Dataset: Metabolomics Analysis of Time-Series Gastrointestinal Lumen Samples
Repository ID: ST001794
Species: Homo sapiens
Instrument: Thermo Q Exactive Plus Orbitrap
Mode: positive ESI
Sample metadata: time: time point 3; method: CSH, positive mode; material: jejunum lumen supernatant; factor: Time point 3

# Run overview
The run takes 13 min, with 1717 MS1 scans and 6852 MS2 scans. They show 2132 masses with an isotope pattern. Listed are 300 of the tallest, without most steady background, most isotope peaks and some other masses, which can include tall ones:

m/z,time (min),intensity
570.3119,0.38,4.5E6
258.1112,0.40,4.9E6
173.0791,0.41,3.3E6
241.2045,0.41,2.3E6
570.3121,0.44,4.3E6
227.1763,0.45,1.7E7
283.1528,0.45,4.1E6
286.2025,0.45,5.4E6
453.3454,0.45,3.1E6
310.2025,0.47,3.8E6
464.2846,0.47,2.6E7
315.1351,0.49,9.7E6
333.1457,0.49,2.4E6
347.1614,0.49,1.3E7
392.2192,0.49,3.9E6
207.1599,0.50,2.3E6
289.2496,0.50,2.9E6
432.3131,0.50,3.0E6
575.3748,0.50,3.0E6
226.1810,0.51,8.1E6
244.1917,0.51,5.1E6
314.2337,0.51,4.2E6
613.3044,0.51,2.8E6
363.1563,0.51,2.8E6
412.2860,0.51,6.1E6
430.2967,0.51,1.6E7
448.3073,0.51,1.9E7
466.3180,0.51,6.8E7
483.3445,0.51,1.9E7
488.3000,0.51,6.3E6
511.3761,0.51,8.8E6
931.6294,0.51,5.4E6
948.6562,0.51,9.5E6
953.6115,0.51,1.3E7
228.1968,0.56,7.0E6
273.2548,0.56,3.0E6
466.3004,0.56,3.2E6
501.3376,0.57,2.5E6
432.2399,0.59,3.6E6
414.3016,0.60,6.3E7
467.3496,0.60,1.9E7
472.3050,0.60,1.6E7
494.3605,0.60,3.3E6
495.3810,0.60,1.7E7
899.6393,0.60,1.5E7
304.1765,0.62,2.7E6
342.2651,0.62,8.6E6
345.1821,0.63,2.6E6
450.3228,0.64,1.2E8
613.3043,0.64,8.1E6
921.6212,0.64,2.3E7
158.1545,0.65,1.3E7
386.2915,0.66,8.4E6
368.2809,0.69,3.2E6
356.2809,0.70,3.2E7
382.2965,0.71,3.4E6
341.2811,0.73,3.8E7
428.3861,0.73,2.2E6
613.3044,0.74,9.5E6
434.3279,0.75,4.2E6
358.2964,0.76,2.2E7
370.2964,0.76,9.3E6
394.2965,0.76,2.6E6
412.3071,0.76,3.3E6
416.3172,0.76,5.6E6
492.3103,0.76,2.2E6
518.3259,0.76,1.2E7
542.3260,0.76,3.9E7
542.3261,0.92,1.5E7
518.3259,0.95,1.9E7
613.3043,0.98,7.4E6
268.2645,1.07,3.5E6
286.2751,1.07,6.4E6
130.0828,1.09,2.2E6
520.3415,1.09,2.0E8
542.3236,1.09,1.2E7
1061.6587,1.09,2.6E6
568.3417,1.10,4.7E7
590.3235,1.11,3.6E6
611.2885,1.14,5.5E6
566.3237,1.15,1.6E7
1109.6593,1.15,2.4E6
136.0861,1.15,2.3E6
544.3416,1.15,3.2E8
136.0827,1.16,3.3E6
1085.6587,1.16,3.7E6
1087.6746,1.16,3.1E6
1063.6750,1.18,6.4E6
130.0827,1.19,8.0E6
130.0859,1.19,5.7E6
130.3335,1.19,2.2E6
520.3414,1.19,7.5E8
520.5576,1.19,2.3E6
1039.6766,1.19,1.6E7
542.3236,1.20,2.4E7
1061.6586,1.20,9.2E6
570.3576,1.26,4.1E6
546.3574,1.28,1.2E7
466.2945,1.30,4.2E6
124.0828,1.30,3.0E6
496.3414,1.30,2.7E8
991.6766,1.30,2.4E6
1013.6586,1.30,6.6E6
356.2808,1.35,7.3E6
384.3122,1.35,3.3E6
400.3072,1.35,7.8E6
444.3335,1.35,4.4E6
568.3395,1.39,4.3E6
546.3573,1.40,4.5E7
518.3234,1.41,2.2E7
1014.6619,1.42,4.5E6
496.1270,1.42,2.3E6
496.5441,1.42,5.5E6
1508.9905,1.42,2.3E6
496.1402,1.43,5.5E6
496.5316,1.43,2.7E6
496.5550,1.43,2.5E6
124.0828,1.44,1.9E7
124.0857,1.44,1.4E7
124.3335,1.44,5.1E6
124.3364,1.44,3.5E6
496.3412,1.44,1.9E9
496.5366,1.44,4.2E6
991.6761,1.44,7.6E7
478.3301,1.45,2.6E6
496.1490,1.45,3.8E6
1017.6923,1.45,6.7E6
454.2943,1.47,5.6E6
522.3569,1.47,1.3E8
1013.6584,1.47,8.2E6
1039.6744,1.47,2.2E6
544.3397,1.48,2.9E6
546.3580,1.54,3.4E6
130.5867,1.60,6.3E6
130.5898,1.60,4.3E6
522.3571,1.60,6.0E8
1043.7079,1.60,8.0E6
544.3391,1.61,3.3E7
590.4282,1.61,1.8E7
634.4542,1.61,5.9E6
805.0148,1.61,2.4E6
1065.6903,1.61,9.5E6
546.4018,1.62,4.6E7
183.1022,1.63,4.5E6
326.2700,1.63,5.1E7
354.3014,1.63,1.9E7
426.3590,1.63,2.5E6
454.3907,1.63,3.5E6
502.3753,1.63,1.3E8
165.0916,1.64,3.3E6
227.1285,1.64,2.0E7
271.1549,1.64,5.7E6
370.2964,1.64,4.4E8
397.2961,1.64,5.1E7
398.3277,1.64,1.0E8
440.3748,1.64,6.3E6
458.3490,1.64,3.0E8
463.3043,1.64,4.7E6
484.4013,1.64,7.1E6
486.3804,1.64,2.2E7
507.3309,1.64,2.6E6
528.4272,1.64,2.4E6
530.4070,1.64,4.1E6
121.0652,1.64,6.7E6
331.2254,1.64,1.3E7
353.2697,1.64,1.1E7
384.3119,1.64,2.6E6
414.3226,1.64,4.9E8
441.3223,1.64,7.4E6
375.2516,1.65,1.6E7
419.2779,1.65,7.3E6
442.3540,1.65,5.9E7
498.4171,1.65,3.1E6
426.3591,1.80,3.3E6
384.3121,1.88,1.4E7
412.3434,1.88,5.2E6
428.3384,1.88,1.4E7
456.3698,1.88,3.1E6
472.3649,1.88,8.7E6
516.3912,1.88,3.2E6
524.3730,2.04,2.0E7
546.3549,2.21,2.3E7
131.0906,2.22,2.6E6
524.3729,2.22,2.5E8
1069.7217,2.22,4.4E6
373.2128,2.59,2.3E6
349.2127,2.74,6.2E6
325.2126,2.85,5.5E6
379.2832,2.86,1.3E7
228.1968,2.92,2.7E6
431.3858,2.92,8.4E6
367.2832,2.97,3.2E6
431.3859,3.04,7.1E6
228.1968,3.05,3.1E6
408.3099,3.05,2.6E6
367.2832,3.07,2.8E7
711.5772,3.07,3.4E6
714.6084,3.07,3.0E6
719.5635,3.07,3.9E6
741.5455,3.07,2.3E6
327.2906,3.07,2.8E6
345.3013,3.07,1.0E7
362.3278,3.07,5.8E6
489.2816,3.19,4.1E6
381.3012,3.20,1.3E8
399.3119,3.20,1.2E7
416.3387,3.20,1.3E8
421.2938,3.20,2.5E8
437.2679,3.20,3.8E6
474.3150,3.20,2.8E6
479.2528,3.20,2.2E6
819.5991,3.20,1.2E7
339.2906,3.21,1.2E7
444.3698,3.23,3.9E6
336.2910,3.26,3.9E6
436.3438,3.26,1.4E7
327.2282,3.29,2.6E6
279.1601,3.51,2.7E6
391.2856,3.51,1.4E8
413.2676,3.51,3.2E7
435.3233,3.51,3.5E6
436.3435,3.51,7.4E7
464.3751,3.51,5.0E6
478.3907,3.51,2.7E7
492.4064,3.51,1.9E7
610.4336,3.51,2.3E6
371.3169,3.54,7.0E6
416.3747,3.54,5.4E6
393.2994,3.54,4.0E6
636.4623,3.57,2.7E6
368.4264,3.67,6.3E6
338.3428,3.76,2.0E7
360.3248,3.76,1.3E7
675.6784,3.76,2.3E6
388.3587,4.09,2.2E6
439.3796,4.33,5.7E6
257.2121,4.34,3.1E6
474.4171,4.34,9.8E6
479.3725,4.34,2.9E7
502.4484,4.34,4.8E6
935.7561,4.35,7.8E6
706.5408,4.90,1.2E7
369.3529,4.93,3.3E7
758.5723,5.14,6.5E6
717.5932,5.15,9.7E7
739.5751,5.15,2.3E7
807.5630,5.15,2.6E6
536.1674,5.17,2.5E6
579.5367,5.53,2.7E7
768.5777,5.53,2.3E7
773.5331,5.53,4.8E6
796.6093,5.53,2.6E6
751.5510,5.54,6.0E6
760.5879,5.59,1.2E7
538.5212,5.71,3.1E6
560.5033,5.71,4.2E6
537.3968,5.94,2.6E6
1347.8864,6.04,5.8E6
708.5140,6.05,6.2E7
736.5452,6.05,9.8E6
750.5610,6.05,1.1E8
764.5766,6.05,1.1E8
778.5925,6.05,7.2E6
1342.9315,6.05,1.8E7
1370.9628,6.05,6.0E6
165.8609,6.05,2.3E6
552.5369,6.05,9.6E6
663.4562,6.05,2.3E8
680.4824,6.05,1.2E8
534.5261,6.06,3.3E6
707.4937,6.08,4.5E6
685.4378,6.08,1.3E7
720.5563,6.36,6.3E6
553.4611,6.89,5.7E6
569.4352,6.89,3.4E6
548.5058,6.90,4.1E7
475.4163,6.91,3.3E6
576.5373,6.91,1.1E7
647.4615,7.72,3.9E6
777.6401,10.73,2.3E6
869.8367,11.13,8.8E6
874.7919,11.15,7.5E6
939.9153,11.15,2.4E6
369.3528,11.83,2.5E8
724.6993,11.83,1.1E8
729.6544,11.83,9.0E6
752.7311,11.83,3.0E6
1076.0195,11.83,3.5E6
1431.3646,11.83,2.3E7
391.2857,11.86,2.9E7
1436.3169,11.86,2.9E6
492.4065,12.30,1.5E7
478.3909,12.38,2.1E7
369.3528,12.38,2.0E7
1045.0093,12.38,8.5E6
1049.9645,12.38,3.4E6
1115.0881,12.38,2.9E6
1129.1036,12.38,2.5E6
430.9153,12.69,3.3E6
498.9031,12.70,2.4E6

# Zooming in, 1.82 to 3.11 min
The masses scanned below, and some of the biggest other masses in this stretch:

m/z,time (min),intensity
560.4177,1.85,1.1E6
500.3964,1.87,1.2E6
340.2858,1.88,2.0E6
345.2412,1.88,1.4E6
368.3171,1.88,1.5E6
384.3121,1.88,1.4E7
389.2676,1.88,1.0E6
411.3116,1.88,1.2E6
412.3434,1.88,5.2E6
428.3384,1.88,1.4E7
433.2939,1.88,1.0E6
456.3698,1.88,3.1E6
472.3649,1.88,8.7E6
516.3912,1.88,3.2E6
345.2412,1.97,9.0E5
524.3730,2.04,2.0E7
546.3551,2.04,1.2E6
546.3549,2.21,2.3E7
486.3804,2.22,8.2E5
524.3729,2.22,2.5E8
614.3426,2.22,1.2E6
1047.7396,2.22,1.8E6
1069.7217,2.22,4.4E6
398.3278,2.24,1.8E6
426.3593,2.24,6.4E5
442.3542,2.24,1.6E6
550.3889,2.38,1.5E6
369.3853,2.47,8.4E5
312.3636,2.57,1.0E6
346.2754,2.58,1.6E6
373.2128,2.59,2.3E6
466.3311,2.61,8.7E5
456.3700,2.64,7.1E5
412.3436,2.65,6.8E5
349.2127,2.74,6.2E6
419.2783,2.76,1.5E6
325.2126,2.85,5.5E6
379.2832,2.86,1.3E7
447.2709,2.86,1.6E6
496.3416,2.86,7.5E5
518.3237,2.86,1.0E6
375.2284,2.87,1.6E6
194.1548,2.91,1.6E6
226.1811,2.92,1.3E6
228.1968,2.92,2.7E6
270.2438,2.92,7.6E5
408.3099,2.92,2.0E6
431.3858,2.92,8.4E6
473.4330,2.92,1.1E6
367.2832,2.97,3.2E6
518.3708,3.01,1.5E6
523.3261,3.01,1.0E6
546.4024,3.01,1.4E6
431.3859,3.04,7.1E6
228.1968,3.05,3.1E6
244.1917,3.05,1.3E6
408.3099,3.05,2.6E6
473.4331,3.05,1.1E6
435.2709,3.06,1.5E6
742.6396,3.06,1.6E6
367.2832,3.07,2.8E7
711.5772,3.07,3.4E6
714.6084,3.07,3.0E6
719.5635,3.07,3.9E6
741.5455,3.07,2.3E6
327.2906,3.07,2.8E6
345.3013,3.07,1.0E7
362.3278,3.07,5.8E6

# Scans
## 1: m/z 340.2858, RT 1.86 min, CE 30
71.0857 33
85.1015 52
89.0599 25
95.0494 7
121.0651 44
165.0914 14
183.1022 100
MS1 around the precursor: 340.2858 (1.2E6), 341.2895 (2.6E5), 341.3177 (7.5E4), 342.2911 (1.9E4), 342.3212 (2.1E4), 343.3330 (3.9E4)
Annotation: Likely formula C20H34O3 ([M+NH4]+, ion C20H38NO3+).
Peak assignments:
- 71.0857 C5H11+
- 85.1015 C6H13+
- 95.0494 C6H7O+
- 121.0651 C8H9O+
- 165.0914 C10H13O2+
- 183.1022 C10H15O3+ loss of C10H23N

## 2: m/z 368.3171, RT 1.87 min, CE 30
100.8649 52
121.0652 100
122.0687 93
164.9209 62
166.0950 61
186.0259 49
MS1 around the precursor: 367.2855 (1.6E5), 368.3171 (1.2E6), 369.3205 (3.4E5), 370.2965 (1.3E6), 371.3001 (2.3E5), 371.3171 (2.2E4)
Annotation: Tentative composition C22H42NO3+. A better scan would help confirm this. Much of the strong signal is not assigned to this ion.

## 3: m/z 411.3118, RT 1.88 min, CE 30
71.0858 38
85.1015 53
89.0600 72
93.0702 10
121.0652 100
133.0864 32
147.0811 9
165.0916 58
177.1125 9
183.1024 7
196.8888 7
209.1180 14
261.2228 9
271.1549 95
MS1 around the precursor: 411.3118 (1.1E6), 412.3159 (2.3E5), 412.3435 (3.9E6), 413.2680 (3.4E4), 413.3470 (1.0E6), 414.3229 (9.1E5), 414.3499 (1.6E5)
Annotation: Likely formula C24H42O5 ([M+H]+, ion C24H43O5+).
Peak assignments:
- 71.0858 C5H11+
- 85.1015 C6H13+
- 93.0702 C7H9+
- 121.0652 C8H9O+
- 147.0811 C10H11O+
- 165.0916 C10H13O2+
- 183.1024 C10H15O3+
- 209.1180 C12H17O3+
- 261.2228 C18H29O+ loss of C6H14O4
- 271.1549 C14H23O5+ loss of C10H20

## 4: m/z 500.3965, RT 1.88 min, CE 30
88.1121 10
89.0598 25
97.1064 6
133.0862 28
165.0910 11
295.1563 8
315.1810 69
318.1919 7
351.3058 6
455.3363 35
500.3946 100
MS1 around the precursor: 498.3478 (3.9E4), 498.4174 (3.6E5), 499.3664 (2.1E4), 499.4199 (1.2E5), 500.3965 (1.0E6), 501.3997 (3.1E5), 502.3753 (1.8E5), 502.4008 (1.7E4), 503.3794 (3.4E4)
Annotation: Tentative composition C28H54NO6+.
Peak assignments:
- 88.1121 C5H14N+
- 165.0910 C10H13O2+
- 315.1810 C16H27O6+ loss of C12H27N
- 318.1919 C15H28NO6+ loss of C13H26
- 351.3058 C26H39+
- 500.3946 precursor

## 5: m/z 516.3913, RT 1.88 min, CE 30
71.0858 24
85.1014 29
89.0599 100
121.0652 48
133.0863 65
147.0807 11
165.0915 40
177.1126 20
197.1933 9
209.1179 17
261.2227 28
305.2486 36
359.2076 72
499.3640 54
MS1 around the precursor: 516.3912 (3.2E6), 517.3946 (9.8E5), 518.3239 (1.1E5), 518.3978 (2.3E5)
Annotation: Tentatively CCCCCCCCCCc1ccc(OCCOCCOCCOCCOCCOCCO)cc1 or a related isomer (C28H50O7, [M+NH4]+).
Ranked candidates for C28H50O7 [M+NH4]+:
- CCCCCCCCCCc1ccc(OCCOCCOCCOCCOCCOCCO)cc1 30%
- CCCCCCCC(C)(C)c1ccc(OCCOCCOCCOCCOCCOCCO)cc1 (in silico) 3%
- none of these 67%
Peak assignments:
- 71.0858 C5H11+
- 85.1014 C6H13+
- 121.0652 C8H9O+
- 147.0807 C10H11O+
- 165.0915 C10H13O2+
- 209.1179 C12H17O3+
- 261.2227 C18H29O+
- 359.2076 C18H31O7+ loss of C10H23N
- 499.3640 C28H51O7+ loss of NH3

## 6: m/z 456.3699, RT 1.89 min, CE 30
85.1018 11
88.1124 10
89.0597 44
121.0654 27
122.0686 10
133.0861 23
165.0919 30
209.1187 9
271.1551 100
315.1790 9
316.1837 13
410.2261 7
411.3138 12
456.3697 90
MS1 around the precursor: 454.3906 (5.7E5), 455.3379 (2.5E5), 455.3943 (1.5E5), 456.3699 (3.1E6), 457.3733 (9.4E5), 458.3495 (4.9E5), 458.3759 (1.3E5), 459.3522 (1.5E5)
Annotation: Likely formula C26H46O5 ([M+NH4]+, ion C26H50NO5+).
Peak assignments:
- 85.1018 C6H13+
- 121.0654 C8H9O+
- 165.0919 C10H13O2+
- 209.1187 C12H17O3+
- 271.1551 C14H23O5+ loss of C12H27N
- 456.3697 precursor

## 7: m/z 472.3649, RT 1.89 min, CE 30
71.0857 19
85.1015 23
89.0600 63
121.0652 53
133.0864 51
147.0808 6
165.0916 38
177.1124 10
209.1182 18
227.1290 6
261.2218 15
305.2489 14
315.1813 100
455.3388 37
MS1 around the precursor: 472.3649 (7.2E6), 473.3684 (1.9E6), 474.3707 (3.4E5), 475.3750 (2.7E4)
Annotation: Likely formula C26H46O6 ([M+NH4]+, ion C26H50NO6+). Likely class: Benzene and substituted derivatives.
Ranked candidates for C26H46O6 [M+NH4]+:
- CCCCCCCC(C)(C)c1ccc(OCCOCCOCCOCCOCCO)cc1 (in silico) 7%
- CCCCCCCCCCc1ccc(OCCOCCOCCOCCOCCO)cc1 (in silico) 6%
- none of these 87%
Peak assignments:
- 71.0857 C5H11+
- 85.1015 C6H13+
- 121.0652 C8H9O+
- 147.0808 C10H11O+
- 165.0916 C10H13O2+
- 209.1182 C12H17O3+
- 227.1290 C12H19O4+
- 315.1813 C16H27O6+ loss of C10H23N
- 455.3388 C26H47O6+ loss of NH3

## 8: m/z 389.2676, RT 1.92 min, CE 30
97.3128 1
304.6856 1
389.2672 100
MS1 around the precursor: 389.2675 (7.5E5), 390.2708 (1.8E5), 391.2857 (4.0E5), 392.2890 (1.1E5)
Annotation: The ion is C22H38NaO4+. Another ion of the same compound would help confirm this.

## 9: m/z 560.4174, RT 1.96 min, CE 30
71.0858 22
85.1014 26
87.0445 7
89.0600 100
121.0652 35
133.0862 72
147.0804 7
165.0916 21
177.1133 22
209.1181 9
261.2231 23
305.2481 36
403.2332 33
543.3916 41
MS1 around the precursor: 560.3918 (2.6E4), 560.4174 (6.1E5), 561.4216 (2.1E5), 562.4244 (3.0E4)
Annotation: Likely formula C30H54O8 ([M+NH4]+, ion C30H58NO8+).
Peak assignments:
- 71.0858 C5H11+
- 85.1014 C6H13+
- 87.0445 C4H7O2+
- 121.0652 C8H9O+
- 147.0804 C10H11O+
- 165.0916 C10H13O2+
- 209.1181 C12H17O3+
- 261.2231 C18H29O+
- 305.2481 C20H33O2+
- 403.2332 C20H35O8+ loss of C10H23N
- 543.3916 C30H55O8+ loss of NH3

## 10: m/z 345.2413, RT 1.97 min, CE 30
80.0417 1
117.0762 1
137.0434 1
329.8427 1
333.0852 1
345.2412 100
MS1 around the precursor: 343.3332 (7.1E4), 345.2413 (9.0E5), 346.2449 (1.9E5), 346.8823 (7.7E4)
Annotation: The ion is C20H34NaO3+. Another ion of the same compound would help confirm this.

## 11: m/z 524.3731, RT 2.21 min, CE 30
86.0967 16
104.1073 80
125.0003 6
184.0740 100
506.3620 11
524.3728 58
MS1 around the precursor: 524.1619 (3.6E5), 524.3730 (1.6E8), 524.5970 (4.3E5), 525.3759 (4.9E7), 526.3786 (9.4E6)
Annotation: Lipid: LPC 18:0 (C26H54NO7P, [M+H]+).
Peak assignments:
- 86.0967 C5H12N+
- 104.1073 C5H14NO+
- 125.0003 C2H6O4P+
- 184.0740 C5H15NO4P+
- 506.3620 C26H53NO6P+ loss of H2O
- 524.3728 precursor

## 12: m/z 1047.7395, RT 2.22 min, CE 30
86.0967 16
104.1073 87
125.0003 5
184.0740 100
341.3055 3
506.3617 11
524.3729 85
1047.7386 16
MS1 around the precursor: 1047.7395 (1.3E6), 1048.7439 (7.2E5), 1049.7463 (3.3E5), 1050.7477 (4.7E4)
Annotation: Appears at about the same time as scan 11, and together they fit one molecule, C26H54NO7P, as [M+H]+ there and [2M+H]+ here. So this ion is probably C52H109N2O14P2+.
Peak assignments:
- 86.0967 C5H12N+
- 104.1073 C5H14NO+
- 125.0003 C2H6O4P+
- 184.0740 C5H15NO4P+
- 506.3617 C26H53NO6P+
- 1047.7386 precursor

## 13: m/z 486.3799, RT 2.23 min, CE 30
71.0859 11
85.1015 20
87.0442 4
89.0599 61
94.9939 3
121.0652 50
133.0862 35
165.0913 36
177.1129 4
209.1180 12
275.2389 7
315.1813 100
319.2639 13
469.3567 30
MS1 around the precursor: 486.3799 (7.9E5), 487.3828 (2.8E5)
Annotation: Likely formula C27H48O6 ([M+NH4]+, ion C27H52NO6+).
Peak assignments:
- 71.0859 C5H11+
- 85.1015 C6H13+
- 87.0442 C4H7O2+
- 121.0652 C8H9O+
- 165.0913 C10H13O2+
- 209.1180 C12H17O3+
- 315.1813 C16H27O6+ loss of C11H25N

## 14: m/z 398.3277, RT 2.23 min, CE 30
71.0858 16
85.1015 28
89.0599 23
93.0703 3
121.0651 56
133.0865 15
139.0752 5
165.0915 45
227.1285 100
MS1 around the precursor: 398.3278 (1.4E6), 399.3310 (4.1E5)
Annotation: Likely formula C23H40O4 ([M+NH4]+, ion C23H44NO4+).
Peak assignments:
- 71.0858 C5H11+
- 85.1015 C6H13+
- 121.0651 C8H9O+
- 139.0752 C8H11O2+
- 165.0915 C10H13O2+
- 227.1285 C12H19O4+ loss of C11H25N

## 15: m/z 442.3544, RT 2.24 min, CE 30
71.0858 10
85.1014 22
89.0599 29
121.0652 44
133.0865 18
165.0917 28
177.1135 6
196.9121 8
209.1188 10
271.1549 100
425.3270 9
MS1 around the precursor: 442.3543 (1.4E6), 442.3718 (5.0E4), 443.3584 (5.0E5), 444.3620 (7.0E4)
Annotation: The ion is C25H48NO5+.
Peak assignments:
- 71.0858 C5H11+
- 85.1014 C6H13+
- 121.0652 C8H9O+
- 165.0917 C10H13O2+
- 209.1188 C12H17O3+
- 271.1549 C14H23O5+ loss of C11H25N
- 425.3270 C25H45O5+ loss of NH3

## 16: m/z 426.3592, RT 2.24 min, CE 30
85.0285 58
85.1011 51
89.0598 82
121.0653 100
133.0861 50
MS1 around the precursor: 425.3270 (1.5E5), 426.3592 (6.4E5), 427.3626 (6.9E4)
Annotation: The ion is C25H48NO4+.
Peak assignments:
- 85.0285 C4H5O2+
- 85.1011 C6H13+
- 121.0653 C8H9O+

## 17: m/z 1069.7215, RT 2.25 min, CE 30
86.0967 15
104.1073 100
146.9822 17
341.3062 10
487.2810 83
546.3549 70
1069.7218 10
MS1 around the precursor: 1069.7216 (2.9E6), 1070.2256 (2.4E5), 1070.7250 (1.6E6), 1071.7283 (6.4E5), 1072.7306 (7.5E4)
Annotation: Appears at about the same time as scan 11, and together they fit one molecule, C26H54NO7P, as [M+H]+ there and [2M+Na]+ here. That would make the ion C52H108N2NaO14P2+.
Peak assignments:
- 86.0967 C5H12N+
- 104.1073 C5H14NO+
- 146.9822 C2H5NaO4P+
- 1069.7218 precursor

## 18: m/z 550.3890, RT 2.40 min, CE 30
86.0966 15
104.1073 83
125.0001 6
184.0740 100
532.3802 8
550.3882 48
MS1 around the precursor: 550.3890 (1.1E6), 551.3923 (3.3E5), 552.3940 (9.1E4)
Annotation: LPC 20:1, C28H56NO7P, [M+H]+; lysophosphatidylcholine by its class-specific fragments.
Peak assignments:
- 86.0966 C5H12N+
- 104.1073 C5H14NO+
- 125.0001 C2H6O4P+
- 184.0740 C5H15NO4P+
- 550.3882 precursor

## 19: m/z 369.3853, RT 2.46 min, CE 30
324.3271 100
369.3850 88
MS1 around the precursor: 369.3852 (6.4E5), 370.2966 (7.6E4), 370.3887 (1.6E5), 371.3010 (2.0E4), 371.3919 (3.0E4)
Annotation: Likely formula C23H48N2O ([M+H]+, ion C23H49N2O+).
Ranked candidates for C23H48N2O [M+H]+:
- Stearamidopropyl dimethylamine, CCCCCCCCCCCCCCCCCC(=O)NCCCN(C)C 18%
- N-[3-(dimethylamino)propyl]-16-methylheptadecanamide, CC(C)CCCCCCCCCCCCCCC(=O)NCCCN(C)C 9%
- none of these 73%
Peak assignments:
- 324.3271 C21H42NO+ loss of C2H7N
- 369.3850 precursor

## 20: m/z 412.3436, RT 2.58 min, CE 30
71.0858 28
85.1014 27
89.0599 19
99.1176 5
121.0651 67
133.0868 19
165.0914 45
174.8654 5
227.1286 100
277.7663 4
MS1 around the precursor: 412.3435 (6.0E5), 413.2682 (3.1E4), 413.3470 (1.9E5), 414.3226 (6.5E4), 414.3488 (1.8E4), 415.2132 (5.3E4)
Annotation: Likely formula C24H42O4 ([M+NH4]+, ion C24H46NO4+).
Ranked candidates for C24H42O4 [M+NH4]+:
- 2-[2-(2-dodecoxyethoxy)ethoxy]ethoxybenzene, CCCCCCCCCCCCOCCOCCOCCOc1ccccc1 26%
- none of these 74%
Peak assignments:
- 71.0858 C5H11+
- 85.1014 C6H13+
- 99.1176 C7H15+
- 121.0651 C8H9O+
- 165.0914 C10H13O2+
- 227.1286 C12H19O4+ loss of C12H27N

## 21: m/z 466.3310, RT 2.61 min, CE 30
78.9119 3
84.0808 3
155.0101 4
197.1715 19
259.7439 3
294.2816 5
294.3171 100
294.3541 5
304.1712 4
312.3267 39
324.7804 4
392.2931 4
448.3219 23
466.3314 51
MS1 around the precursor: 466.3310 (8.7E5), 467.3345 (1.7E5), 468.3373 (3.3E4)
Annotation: Likely formula C23H48NO6P ([M+H]+, ion C23H49NO6P+). Likely class: Glycerophospholipids.
Peak assignments:
- 155.0101 C3H8O5P+
- 294.3171 C20H40N+ loss of C3H9O6P
- 312.3267 C20H42NO+ loss of C3H7O5P
- 392.2931 C20H43NO4P+ loss of C3H6O2
- 466.3314 precursor

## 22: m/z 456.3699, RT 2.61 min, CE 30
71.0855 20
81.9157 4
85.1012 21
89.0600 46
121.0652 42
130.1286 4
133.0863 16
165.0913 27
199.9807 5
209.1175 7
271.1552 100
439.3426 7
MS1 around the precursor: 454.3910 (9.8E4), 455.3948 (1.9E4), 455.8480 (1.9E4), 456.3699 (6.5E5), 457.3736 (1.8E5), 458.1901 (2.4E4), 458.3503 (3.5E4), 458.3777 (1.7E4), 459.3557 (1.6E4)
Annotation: Likely formula C26H46O5 ([M+NH4]+, ion C26H50NO5+).
Peak assignments:
- 71.0855 C5H11+
- 85.1012 C6H13+
- 121.0652 C8H9O+
- 165.0913 C10H13O2+
- 209.1175 C12H17O3+
- 271.1552 C14H23O5+ loss of C12H27N
- 439.3426 C26H47O5+ loss of NH3

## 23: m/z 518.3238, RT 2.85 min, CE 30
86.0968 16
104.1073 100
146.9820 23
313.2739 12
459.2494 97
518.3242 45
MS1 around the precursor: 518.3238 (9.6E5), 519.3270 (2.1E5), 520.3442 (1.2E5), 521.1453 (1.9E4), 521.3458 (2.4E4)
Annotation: LPC 16:0, C24H50NO7P, [M+Na]+ (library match).
Peak assignments:
- 86.0968 C5H12N+
- 104.1073 C5H14NO+
- 146.9820 C2H5NaO4P+
- 313.2739 C19H37O3+
- 459.2494 C21H41NaO7P+ loss of C3H9N
- 518.3242 precursor

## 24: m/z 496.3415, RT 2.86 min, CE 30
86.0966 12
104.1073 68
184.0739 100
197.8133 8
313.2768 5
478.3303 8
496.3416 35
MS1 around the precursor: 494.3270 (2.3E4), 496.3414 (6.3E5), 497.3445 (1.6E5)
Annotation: Elutes with scan 23, and together they fit one molecule, C24H50NO7P, as [M+Na]+ there and [M+H]+ here. LPC 16:0, C24H50NO7P, [M+H]+; lysophosphatidylcholine by its class-specific fragments.
Peak assignments:
- 86.0966 C5H12N+
- 104.1073 C5H14NO+
- 184.0739 C5H15NO4P+
- 478.3303 C24H49NO6P+ loss of H2O
- 496.3416 precursor

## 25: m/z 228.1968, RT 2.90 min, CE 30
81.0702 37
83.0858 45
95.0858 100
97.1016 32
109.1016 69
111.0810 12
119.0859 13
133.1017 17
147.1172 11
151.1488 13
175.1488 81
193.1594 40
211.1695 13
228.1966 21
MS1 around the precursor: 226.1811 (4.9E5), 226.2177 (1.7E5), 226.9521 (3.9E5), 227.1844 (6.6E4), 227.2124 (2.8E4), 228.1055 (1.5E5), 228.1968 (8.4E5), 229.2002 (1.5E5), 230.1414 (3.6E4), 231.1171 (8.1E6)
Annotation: The ion is C13H26NO2+.
Peak assignments:
- 81.0702 C6H9+ loss of C7H17NO2
- 83.0858 C6H11+ loss of C7H15NO2
- 95.0858 C7H11+ loss of C6H15NO2
- 97.1016 C7H13+ loss of C6H13NO2
- 109.1016 C8H13+ loss of C5H13NO2
- 111.0810 C7H11O+ loss of C6H15NO
- 119.0859 C9H11+
- 133.1017 C10H13+
- 147.1172 C11H15+
- 151.1488 C11H19+ loss of C2H7NO2
- 175.1488 C13H19+ loss of 2 H2O + NH3
- 193.1594 C13H21O+ loss of H2O + NH3
- 211.1695 C13H23O2+ loss of NH3
- 228.1966 precursor

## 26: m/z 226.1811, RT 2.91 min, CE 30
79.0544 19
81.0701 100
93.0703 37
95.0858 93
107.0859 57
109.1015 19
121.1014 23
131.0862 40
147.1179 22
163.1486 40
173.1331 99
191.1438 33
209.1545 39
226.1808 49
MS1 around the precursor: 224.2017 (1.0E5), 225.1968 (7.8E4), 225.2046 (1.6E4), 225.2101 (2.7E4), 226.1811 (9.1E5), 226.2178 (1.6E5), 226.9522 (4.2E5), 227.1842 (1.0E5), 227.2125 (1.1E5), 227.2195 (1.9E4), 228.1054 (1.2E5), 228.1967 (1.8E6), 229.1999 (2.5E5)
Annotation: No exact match. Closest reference: Brassylic acid, O=C(O)CCCCCCCCCCCC(=O)O ([M+H-H2O]+ 227.1642), shifted by -0.9840 (+HN -O). Ion formula C13H24NO2+. Probably O replaced by NH (such as acid to amide); the site is not known. Treat the relationship as a lead only.
Peak assignments:
- 79.0544 C6H7+ loss of C7H17NO2
- 81.0701 C6H9+ loss of C7H15NO2
- 93.0703 C7H9+ loss of C6H15NO2
- 95.0858 C7H11+ loss of C6H13NO2
- 107.0859 C8H11+ loss of C5H13NO2
- 109.1015 C8H13+ loss of C5H11NO2
- 121.1014 C9H13+ loss of C4H11NO2
- 131.0862 C10H11+
- 147.1179 C11H15+
- 163.1486 C12H19+ loss of CH5NO2
- 173.1331 C13H17+ loss of 2 H2O + NH3
- 191.1438 C13H19O+ loss of H2O + NH3
- 209.1545 C13H21O2+ loss of NH3
- 226.1808 precursor

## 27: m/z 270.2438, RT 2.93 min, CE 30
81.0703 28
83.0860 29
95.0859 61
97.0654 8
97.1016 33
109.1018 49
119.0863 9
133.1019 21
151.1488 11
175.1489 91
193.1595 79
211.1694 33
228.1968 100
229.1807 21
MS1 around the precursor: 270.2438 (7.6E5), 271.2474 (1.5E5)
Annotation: The ion is C16H32NO2+.
Peak assignments:
- 81.0703 C6H9+ loss of C10H23NO2
- 83.0860 C6H11+ loss of C10H21NO2
- 95.0859 C7H11+ loss of C9H21NO2
- 97.0654 C6H9O+ loss of C10H23NO
- 97.1016 C7H13+ loss of C9H19NO2
- 109.1018 C8H13+ loss of C8H19NO2
- 119.0863 C9H11+
- 133.1019 C10H13+
- 151.1488 C11H19+ loss of C5H13NO2
- 175.1489 C13H19+
- 193.1595 C13H21O+
- 211.1694 C13H23O2+ loss of C3H9N
- 228.1968 C13H26NO2+ loss of C3H6

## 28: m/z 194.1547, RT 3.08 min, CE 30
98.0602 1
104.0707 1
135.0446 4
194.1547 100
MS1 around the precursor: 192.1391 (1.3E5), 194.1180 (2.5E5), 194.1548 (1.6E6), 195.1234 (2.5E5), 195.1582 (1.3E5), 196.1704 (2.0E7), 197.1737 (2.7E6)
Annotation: The ion is C12H20NO+. May be an in-source fragment.

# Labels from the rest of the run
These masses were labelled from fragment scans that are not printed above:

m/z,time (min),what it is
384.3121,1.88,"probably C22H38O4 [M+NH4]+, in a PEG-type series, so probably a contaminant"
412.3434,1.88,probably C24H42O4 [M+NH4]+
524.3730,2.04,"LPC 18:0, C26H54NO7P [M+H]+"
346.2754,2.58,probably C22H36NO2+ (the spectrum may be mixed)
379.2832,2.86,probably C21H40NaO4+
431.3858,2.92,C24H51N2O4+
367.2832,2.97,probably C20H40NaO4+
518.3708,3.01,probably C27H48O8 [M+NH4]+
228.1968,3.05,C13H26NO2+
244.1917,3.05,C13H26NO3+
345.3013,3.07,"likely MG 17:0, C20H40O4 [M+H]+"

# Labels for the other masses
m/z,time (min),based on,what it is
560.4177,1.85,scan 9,"probably C30H54O8 [M+NH4]+, in a PEG-type series, so probably a contaminant"
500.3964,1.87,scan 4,tentatively C28H54NO6+
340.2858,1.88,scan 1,"probably C20H34O3 [M+NH4]+, in a PEG-type series, so probably a contaminant"
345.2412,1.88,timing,"probably [M+Na]+ of the molecule that gives 340.2858 (C20H34O3), in a PEG-type series, so probably a contaminant"
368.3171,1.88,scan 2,tentatively C22H42NO3+ (the spectrum may be mixed)
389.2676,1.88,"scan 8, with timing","probably [M+Na]+ of the molecule that gives 384.3121 (C22H38O4), in a PEG-type series, so probably a contaminant"
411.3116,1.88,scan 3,probably C24H42O5 [M+H]+
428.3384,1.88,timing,probably [M+NH4]+ of the molecule that gives 411.3116 (C24H42O5)
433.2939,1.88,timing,probably [M+Na]+ of the molecule that gives 411.3116 (C24H42O5)
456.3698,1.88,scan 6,probably C26H46O5 [M+NH4]+
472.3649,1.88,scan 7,"probably C26H46O6 [M+NH4]+, in a PEG-type series, so probably a contaminant"
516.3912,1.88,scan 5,"tentatively CCCCCCCCCCc1ccc(OCCOCCOCCOCCOCCOCCO)cc1 or an isomer, C28H50O7 [M+NH4]+, usually a lab contaminant"
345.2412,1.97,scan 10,probably C20H34NaO3+
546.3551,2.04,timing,probably [M+Na]+ of the molecule that gives 524.3730 (LPC 18:0)
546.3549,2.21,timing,probably [M+Na]+ of the molecule that gives 524.3729 (LPC 18:0)
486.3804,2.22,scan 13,probably C27H48O6 [M+NH4]+
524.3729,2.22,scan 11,"LPC 18:0, C26H54NO7P [M+H]+"
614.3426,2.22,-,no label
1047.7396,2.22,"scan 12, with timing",probably [2M+H]+ of the molecule that gives 524.3729 (LPC 18:0)
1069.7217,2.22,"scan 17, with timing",probably [2M+Na]+ of the molecule that gives 524.3729 (LPC 18:0)
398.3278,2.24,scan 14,probably C23H40O4 [M+NH4]+
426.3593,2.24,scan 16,C25H48NO4+
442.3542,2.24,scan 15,C25H48NO5+
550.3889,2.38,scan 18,"LPC 20:1, C28H56NO7P [M+H]+"
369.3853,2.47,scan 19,probably C23H48N2O [M+H]+
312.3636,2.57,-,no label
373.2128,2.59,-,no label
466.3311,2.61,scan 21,probably C23H48NO6P [M+H]+
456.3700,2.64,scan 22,probably C26H46O5 [M+NH4]+
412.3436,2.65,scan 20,probably C24H42O4 [M+NH4]+
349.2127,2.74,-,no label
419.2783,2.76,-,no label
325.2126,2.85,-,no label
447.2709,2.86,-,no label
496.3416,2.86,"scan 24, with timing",probably [M+H]+ of the molecule that gives 518.3237 (putatively LPC 16:0)
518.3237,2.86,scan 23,"putatively LPC 16:0, C24H50NO7P [M+Na]+"
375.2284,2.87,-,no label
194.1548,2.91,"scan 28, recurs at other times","probably C12H20NO+ (perhaps background, or a peak's tail)"
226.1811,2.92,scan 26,C13H24NO2+
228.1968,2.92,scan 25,C13H26NO2+
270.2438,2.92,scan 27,C16H32NO2+
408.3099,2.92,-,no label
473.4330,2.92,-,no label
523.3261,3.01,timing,probably [M+Na]+ of the molecule that gives 518.3708 (C27H48O8)
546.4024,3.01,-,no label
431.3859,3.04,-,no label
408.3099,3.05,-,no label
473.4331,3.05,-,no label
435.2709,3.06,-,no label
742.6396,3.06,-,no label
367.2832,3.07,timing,probably [M+Na]+ of the molecule that gives 345.3013 (likely MG 17:0)
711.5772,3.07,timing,probably [2M+Na]+ of the molecule that gives 345.3013 (likely MG 17:0)
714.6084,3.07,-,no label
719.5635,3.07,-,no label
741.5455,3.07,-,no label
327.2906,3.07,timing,probably [M+H-H2O]+ of the molecule that gives 345.3013 (likely MG 17:0)
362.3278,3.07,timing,probably [M+NH4]+ of the molecule that gives 345.3013 (likely MG 17:0)

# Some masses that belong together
- At 1.88 min, 2 masses probably come from one molecule, C20H34O3, in a PEG-type series, so probably a contaminant: 340.2858 [M+NH4]+ and 345.2412 [M+Na]+.
- At 1.88 min, 3 masses probably come from one molecule, C24H42O5: 411.3116 [M+H]+, 433.2939 [M+Na]+ and 428.3384 [M+NH4]+.
- At 1.88 min, 2 masses probably come from one molecule, C22H38O4, in a PEG-type series, so probably a contaminant: 384.3121 [M+NH4]+ and 389.2676 [M+Na]+.
- At 2.04 min, 2 masses probably come from one molecule, LPC 18:0 (C26H54NO7P): 524.3730 [M+H]+ and 546.3551 [M+Na]+.
- At 2.22 min, 4 masses probably come from one molecule, LPC 18:0 (C26H54NO7P): 524.3729 [M+H]+, 546.3549 [M+Na]+, 1047.7396 [2M+H]+ and 1069.7217 [2M+Na]+.
- At 2.86 min, 2 masses probably come from one molecule, putatively LPC 16:0 (C24H50NO7P): 518.3237 [M+Na]+ and 496.3416 [M+H]+.
- At 3.01 min, 2 masses probably come from one molecule, C27H48O8: 518.3708 [M+NH4]+ and 523.3261 [M+Na]+.
- At 3.07 min, 5 masses probably come from one molecule, likely MG 17:0 (C20H40O4): 345.3013 [M+H]+, 367.2832 [M+Na]+, 362.3278 [M+NH4]+, 327.2906 [M+H-H2O]+ and 711.5772 [2M+Na]+.